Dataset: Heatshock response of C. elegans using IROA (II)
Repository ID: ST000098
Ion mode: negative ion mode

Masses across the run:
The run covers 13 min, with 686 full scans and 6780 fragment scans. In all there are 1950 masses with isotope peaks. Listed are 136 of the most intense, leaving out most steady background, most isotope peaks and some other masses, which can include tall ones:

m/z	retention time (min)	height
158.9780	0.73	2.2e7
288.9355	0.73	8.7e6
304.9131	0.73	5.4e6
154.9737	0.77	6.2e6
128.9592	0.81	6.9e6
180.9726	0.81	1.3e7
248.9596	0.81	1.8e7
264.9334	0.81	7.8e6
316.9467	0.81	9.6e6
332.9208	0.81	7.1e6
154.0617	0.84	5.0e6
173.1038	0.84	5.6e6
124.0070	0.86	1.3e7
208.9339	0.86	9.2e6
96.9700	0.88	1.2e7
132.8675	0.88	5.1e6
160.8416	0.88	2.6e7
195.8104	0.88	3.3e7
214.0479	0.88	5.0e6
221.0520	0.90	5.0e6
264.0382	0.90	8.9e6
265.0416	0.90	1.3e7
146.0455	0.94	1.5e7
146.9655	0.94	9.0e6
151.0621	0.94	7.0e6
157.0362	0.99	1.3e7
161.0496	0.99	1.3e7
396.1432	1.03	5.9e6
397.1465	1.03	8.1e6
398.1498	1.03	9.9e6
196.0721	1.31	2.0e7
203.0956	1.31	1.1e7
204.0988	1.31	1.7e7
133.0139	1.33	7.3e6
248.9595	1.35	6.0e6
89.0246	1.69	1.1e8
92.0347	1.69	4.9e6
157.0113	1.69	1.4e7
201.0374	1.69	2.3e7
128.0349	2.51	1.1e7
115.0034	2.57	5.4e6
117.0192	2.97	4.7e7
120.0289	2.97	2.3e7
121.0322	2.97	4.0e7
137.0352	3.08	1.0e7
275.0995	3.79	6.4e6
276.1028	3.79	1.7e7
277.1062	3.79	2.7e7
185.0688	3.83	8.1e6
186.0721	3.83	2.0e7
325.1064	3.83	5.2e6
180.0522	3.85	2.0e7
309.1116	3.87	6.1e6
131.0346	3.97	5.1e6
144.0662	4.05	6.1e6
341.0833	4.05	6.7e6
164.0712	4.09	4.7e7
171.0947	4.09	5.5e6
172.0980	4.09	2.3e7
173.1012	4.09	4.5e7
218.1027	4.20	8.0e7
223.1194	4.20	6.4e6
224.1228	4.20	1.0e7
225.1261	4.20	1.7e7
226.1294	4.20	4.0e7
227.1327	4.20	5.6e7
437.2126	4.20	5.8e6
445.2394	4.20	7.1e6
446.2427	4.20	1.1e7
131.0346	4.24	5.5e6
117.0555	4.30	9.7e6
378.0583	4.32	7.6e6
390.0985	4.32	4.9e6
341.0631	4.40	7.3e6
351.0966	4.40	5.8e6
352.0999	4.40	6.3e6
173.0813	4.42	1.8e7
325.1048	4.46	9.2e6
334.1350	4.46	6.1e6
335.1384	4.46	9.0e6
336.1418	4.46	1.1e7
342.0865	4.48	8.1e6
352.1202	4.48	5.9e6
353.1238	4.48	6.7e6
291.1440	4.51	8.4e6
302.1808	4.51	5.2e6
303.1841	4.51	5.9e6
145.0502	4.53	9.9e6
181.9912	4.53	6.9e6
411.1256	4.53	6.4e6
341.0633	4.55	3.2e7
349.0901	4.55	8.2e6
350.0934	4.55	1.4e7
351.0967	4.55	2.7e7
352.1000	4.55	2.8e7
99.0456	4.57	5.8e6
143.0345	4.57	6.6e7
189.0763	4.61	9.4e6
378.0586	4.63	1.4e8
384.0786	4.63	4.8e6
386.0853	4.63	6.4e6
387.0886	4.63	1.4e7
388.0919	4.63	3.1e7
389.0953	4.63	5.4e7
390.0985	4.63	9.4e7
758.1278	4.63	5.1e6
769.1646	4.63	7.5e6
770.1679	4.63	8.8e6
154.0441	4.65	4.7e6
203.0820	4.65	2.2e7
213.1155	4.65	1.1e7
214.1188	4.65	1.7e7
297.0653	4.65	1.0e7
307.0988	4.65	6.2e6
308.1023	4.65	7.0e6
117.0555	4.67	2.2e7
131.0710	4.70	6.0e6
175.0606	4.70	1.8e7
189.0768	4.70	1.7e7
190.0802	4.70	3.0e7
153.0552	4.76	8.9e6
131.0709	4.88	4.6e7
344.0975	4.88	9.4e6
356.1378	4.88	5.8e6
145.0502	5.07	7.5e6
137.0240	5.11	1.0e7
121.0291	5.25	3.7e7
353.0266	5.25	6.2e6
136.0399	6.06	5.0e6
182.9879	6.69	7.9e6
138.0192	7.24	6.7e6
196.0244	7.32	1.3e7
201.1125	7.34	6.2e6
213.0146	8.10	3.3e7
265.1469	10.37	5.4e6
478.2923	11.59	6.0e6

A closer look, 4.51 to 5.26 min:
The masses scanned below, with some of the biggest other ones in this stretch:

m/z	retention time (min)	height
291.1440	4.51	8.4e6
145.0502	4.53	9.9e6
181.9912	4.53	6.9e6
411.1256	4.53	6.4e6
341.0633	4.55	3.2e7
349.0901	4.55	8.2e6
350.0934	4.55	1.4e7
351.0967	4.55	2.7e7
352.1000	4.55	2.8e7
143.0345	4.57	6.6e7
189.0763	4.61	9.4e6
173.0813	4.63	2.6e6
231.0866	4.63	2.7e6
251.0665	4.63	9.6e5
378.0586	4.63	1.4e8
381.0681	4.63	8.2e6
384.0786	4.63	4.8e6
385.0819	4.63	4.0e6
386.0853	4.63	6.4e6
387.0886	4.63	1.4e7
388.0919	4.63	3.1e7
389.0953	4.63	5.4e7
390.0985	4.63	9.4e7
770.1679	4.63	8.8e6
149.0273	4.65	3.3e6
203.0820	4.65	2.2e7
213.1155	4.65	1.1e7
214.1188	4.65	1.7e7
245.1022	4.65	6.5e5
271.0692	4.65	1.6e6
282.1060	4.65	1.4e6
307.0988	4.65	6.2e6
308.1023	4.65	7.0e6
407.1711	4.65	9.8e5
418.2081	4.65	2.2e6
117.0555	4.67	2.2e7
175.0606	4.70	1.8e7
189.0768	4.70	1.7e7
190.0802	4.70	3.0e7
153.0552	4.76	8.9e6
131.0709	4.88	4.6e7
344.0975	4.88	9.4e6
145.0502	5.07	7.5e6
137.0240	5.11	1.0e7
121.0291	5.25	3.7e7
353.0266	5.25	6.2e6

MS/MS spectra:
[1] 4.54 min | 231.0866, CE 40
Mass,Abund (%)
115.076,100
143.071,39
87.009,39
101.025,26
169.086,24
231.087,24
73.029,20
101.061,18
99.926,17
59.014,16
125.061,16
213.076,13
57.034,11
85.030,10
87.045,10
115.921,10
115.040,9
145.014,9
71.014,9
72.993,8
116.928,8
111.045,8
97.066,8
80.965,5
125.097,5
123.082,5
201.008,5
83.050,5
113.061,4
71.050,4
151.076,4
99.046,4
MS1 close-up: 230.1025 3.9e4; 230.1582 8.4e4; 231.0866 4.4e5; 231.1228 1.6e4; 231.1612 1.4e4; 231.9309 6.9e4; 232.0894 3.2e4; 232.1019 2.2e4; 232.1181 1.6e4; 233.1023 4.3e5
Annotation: Composition C10H15O6-; not identified further.
Peaks: m/z 57.034 C3H5O- | m/z 59.014 C2H3O2- | m/z 71.014 C3H3O2- | m/z 71.050 C4H7O- | m/z 72.993 C2HO3- | m/z 73.029 C3H5O2- | m/z 83.050 C5H7O- | m/z 85.030 C4H5O2- | m/z 87.009 C3H3O3- | m/z 87.045 C4H7O2- | m/z 97.066 C6H9O- | m/z 99.046 C5H7O2- | m/z 101.025 C4H5O3- | m/z 101.061 C5H9O2- | m/z 111.045 C6H7O2- | m/z 113.061 C6H9O2- | m/z 115.040 C5H7O3- | m/z 115.076 C6H11O2- | m/z 123.082 C8H11O- | m/z 125.061 C7H9O2- | m/z 125.097 C8H13O- | m/z 143.071 C7H11O3- | m/z 145.014 C5H5O5- | m/z 151.076 C9H11O2- | m/z 169.086 C9H13O3- | m/z 213.076 C10H13O5- | m/z 231.087 precursor

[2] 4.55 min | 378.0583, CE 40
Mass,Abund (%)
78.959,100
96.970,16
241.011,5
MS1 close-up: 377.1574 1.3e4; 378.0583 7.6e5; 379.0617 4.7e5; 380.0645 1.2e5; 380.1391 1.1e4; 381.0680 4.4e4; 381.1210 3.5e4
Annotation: No annotation.

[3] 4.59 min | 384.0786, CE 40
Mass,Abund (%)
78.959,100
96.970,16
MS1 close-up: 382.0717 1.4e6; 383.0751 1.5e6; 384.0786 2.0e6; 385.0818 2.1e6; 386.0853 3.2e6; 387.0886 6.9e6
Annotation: Likely inorganic or metal-containing ion.

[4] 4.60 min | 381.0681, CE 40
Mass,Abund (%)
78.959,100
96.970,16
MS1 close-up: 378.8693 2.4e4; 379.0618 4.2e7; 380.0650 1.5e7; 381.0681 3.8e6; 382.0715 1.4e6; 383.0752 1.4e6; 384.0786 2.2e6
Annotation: Likely inorganic or metal-containing ion.

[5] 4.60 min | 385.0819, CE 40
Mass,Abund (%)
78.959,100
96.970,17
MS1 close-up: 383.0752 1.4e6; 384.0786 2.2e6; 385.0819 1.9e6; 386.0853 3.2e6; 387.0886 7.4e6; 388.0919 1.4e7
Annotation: Likely inorganic or metal-containing ion.

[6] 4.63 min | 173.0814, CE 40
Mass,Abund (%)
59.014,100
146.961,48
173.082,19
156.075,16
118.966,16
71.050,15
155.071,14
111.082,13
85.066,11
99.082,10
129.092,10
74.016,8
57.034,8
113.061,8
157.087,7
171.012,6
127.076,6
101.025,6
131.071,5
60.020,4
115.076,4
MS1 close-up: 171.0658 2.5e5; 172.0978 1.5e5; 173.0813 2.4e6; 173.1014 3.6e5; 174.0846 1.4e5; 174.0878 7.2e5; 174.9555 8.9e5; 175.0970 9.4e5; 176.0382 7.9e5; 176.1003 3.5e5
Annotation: Composition C8H13O4-; not identified further.
Peaks: m/z 57.034 C3H5O- | m/z 59.014 C2H3O2- | m/z 71.050 C4H7O- | m/z 85.066 C5H9O- | m/z 99.082 C6H11O- | m/z 101.025 C4H5O3- | m/z 111.082 C7H11O- | m/z 113.061 C6H9O2- | m/z 115.076 C6H11O2- | m/z 127.076 C7H11O2- | m/z 129.092 C7H13O2- | m/z 131.071 C6H11O3- | m/z 155.071 C8H11O3- | m/z 173.082 precursor

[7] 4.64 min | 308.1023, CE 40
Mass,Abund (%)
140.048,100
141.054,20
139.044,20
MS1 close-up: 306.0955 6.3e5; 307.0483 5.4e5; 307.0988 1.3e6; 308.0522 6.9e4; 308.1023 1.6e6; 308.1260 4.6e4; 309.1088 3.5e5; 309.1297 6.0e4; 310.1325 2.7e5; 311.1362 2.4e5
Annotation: No confident match or formula.

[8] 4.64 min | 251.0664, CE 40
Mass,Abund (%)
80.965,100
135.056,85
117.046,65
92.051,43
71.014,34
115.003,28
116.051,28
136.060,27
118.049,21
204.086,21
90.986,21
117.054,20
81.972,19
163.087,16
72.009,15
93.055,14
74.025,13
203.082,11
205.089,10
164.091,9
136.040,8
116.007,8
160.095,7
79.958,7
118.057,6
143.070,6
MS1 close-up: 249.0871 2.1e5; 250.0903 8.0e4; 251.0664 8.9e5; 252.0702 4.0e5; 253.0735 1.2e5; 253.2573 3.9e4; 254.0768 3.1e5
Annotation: Not annotated.

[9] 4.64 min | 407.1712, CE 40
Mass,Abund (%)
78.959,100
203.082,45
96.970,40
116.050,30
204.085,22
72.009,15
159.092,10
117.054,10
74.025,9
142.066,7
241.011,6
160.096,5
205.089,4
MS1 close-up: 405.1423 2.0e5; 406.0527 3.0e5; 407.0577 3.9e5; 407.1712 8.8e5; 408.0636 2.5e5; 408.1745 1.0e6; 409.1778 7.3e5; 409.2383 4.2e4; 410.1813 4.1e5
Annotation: No confident match or formula.

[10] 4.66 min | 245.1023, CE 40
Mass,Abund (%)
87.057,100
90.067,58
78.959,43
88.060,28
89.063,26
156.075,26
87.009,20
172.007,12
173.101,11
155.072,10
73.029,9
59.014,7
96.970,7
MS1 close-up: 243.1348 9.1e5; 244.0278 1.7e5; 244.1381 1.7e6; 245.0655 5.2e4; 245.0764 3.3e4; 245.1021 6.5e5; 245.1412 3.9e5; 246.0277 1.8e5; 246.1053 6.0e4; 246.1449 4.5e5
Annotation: Best ion formula, uncertain: C11H17O6-. Much of the strong signal is not assigned to this ion.

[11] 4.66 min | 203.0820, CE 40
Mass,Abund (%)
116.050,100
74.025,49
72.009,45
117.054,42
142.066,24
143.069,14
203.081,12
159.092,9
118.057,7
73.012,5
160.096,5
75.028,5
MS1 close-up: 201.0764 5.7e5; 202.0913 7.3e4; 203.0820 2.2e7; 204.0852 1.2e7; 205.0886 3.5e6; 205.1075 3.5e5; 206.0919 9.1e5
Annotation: C11H12N2O2, [M-H]-: Tryptophan or an isomer (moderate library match). NC(Cc1c[nH]c2ccccc12)C(=O)O.
Peaks: m/z 72.009 C2H2NO2- | m/z 74.025 C2H4NO2- | m/z 116.050 C8H6N- | m/z 142.066 C10H8N- | m/z 159.092 C10H11N2- | m/z 203.081 precursor

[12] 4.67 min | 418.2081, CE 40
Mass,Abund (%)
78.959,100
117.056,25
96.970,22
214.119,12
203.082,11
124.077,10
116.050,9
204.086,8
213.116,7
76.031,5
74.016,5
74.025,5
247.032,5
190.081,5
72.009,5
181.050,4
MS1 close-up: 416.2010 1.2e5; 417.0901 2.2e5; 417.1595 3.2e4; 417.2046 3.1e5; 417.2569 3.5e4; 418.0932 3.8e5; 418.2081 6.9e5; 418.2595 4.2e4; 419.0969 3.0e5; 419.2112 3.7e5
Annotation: No confident match or formula.

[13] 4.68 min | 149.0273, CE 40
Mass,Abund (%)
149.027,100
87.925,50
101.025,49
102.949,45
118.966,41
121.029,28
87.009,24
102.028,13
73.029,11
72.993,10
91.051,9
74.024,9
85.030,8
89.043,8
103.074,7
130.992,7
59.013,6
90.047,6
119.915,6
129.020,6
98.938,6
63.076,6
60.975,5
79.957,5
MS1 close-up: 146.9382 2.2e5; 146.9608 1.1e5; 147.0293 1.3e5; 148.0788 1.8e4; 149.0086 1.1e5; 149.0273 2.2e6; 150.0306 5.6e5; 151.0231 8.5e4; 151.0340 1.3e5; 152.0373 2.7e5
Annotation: Precursor loses CH4S to 101.025.

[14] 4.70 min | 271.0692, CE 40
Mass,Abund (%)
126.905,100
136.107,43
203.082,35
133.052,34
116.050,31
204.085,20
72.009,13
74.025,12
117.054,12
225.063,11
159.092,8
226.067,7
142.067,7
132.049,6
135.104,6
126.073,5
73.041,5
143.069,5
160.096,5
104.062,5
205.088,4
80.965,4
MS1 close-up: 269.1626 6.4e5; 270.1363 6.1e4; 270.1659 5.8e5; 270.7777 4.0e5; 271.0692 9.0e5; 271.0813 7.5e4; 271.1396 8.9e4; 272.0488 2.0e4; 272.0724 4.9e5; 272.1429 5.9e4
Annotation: Comes out with scan 11, and together they fit one molecule, C11H12N2O2, as [M-H]- there and [M-H+HCOONa]- here. Going by this scan only: Not annotated.

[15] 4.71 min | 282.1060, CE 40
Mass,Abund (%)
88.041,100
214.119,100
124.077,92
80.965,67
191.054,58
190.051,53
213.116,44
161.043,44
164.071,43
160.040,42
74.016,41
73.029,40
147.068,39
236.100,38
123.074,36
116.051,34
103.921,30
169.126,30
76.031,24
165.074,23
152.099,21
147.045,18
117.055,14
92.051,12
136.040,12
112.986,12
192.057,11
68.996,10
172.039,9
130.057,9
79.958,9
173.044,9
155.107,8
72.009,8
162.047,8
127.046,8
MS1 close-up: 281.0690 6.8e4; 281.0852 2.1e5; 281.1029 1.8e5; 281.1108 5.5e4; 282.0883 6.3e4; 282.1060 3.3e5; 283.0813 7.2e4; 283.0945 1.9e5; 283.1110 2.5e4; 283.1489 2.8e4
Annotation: Precursor loses CH2O2 to 236.100.

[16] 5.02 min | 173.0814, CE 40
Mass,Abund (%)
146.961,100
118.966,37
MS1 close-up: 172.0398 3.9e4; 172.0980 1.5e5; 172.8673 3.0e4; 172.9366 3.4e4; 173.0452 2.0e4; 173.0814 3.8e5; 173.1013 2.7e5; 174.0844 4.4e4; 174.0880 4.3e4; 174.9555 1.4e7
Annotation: Best ion formula, uncertain: C8H13O4-. Much of the strong signal is not assigned to this ion. The spectrum may be mixed.

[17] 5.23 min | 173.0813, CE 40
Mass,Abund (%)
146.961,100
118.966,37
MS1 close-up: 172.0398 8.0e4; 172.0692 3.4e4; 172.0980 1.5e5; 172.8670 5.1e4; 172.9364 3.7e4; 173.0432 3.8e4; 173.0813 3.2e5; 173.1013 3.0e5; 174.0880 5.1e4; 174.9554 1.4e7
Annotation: Best ion formula, uncertain: C8H13O4-. Much of the strong signal is not assigned to this ion. The spectrum may be mixed.

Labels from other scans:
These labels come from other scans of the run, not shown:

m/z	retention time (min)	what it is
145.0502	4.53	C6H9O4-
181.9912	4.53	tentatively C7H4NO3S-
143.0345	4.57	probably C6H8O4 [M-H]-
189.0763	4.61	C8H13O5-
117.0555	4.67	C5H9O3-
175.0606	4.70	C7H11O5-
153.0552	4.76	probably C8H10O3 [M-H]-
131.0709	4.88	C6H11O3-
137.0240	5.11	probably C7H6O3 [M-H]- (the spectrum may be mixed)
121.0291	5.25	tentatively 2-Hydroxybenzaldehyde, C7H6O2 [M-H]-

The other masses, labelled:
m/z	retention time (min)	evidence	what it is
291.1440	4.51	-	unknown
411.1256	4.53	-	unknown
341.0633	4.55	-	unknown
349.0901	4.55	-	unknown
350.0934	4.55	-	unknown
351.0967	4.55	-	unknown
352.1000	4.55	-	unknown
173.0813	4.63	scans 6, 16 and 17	C8H13O4-
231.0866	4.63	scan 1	C10H15O6-
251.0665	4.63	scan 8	unknown
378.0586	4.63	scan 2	unknown
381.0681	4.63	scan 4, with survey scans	probably an isotope peak of 379.0618
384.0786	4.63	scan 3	probably an inorganic or metal-containing ion
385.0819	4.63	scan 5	probably an inorganic or metal-containing ion
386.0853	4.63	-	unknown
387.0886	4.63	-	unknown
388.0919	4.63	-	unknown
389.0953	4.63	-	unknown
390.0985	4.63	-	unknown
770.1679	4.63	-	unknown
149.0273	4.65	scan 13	unknown
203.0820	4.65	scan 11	tentatively Tryptophan or an isomer, C11H12N2O2 [M-H]-
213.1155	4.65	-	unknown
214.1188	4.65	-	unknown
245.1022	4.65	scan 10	tentatively C11H17O6- (the spectrum may be mixed)
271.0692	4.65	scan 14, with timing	probably [M-H+HCOONa]- of the molecule that gives 203.0820 (tentatively Tryptophan or an isomer)
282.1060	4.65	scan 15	unknown
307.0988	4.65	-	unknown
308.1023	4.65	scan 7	unknown
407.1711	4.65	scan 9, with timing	probably [2M-H]- of the molecule that gives 203.0820 (tentatively Tryptophan or an isomer)
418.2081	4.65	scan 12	unknown
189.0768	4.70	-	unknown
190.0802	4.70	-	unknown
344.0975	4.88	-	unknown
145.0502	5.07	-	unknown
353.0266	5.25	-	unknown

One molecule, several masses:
- At 4.65 min, 3 masses probably come from one molecule, tentatively Tryptophan or an isomer (C11H12N2O2): 203.0820 [M-H]-, 271.0692 [M-H+HCOONa]- and 407.1711 [2M-H]-.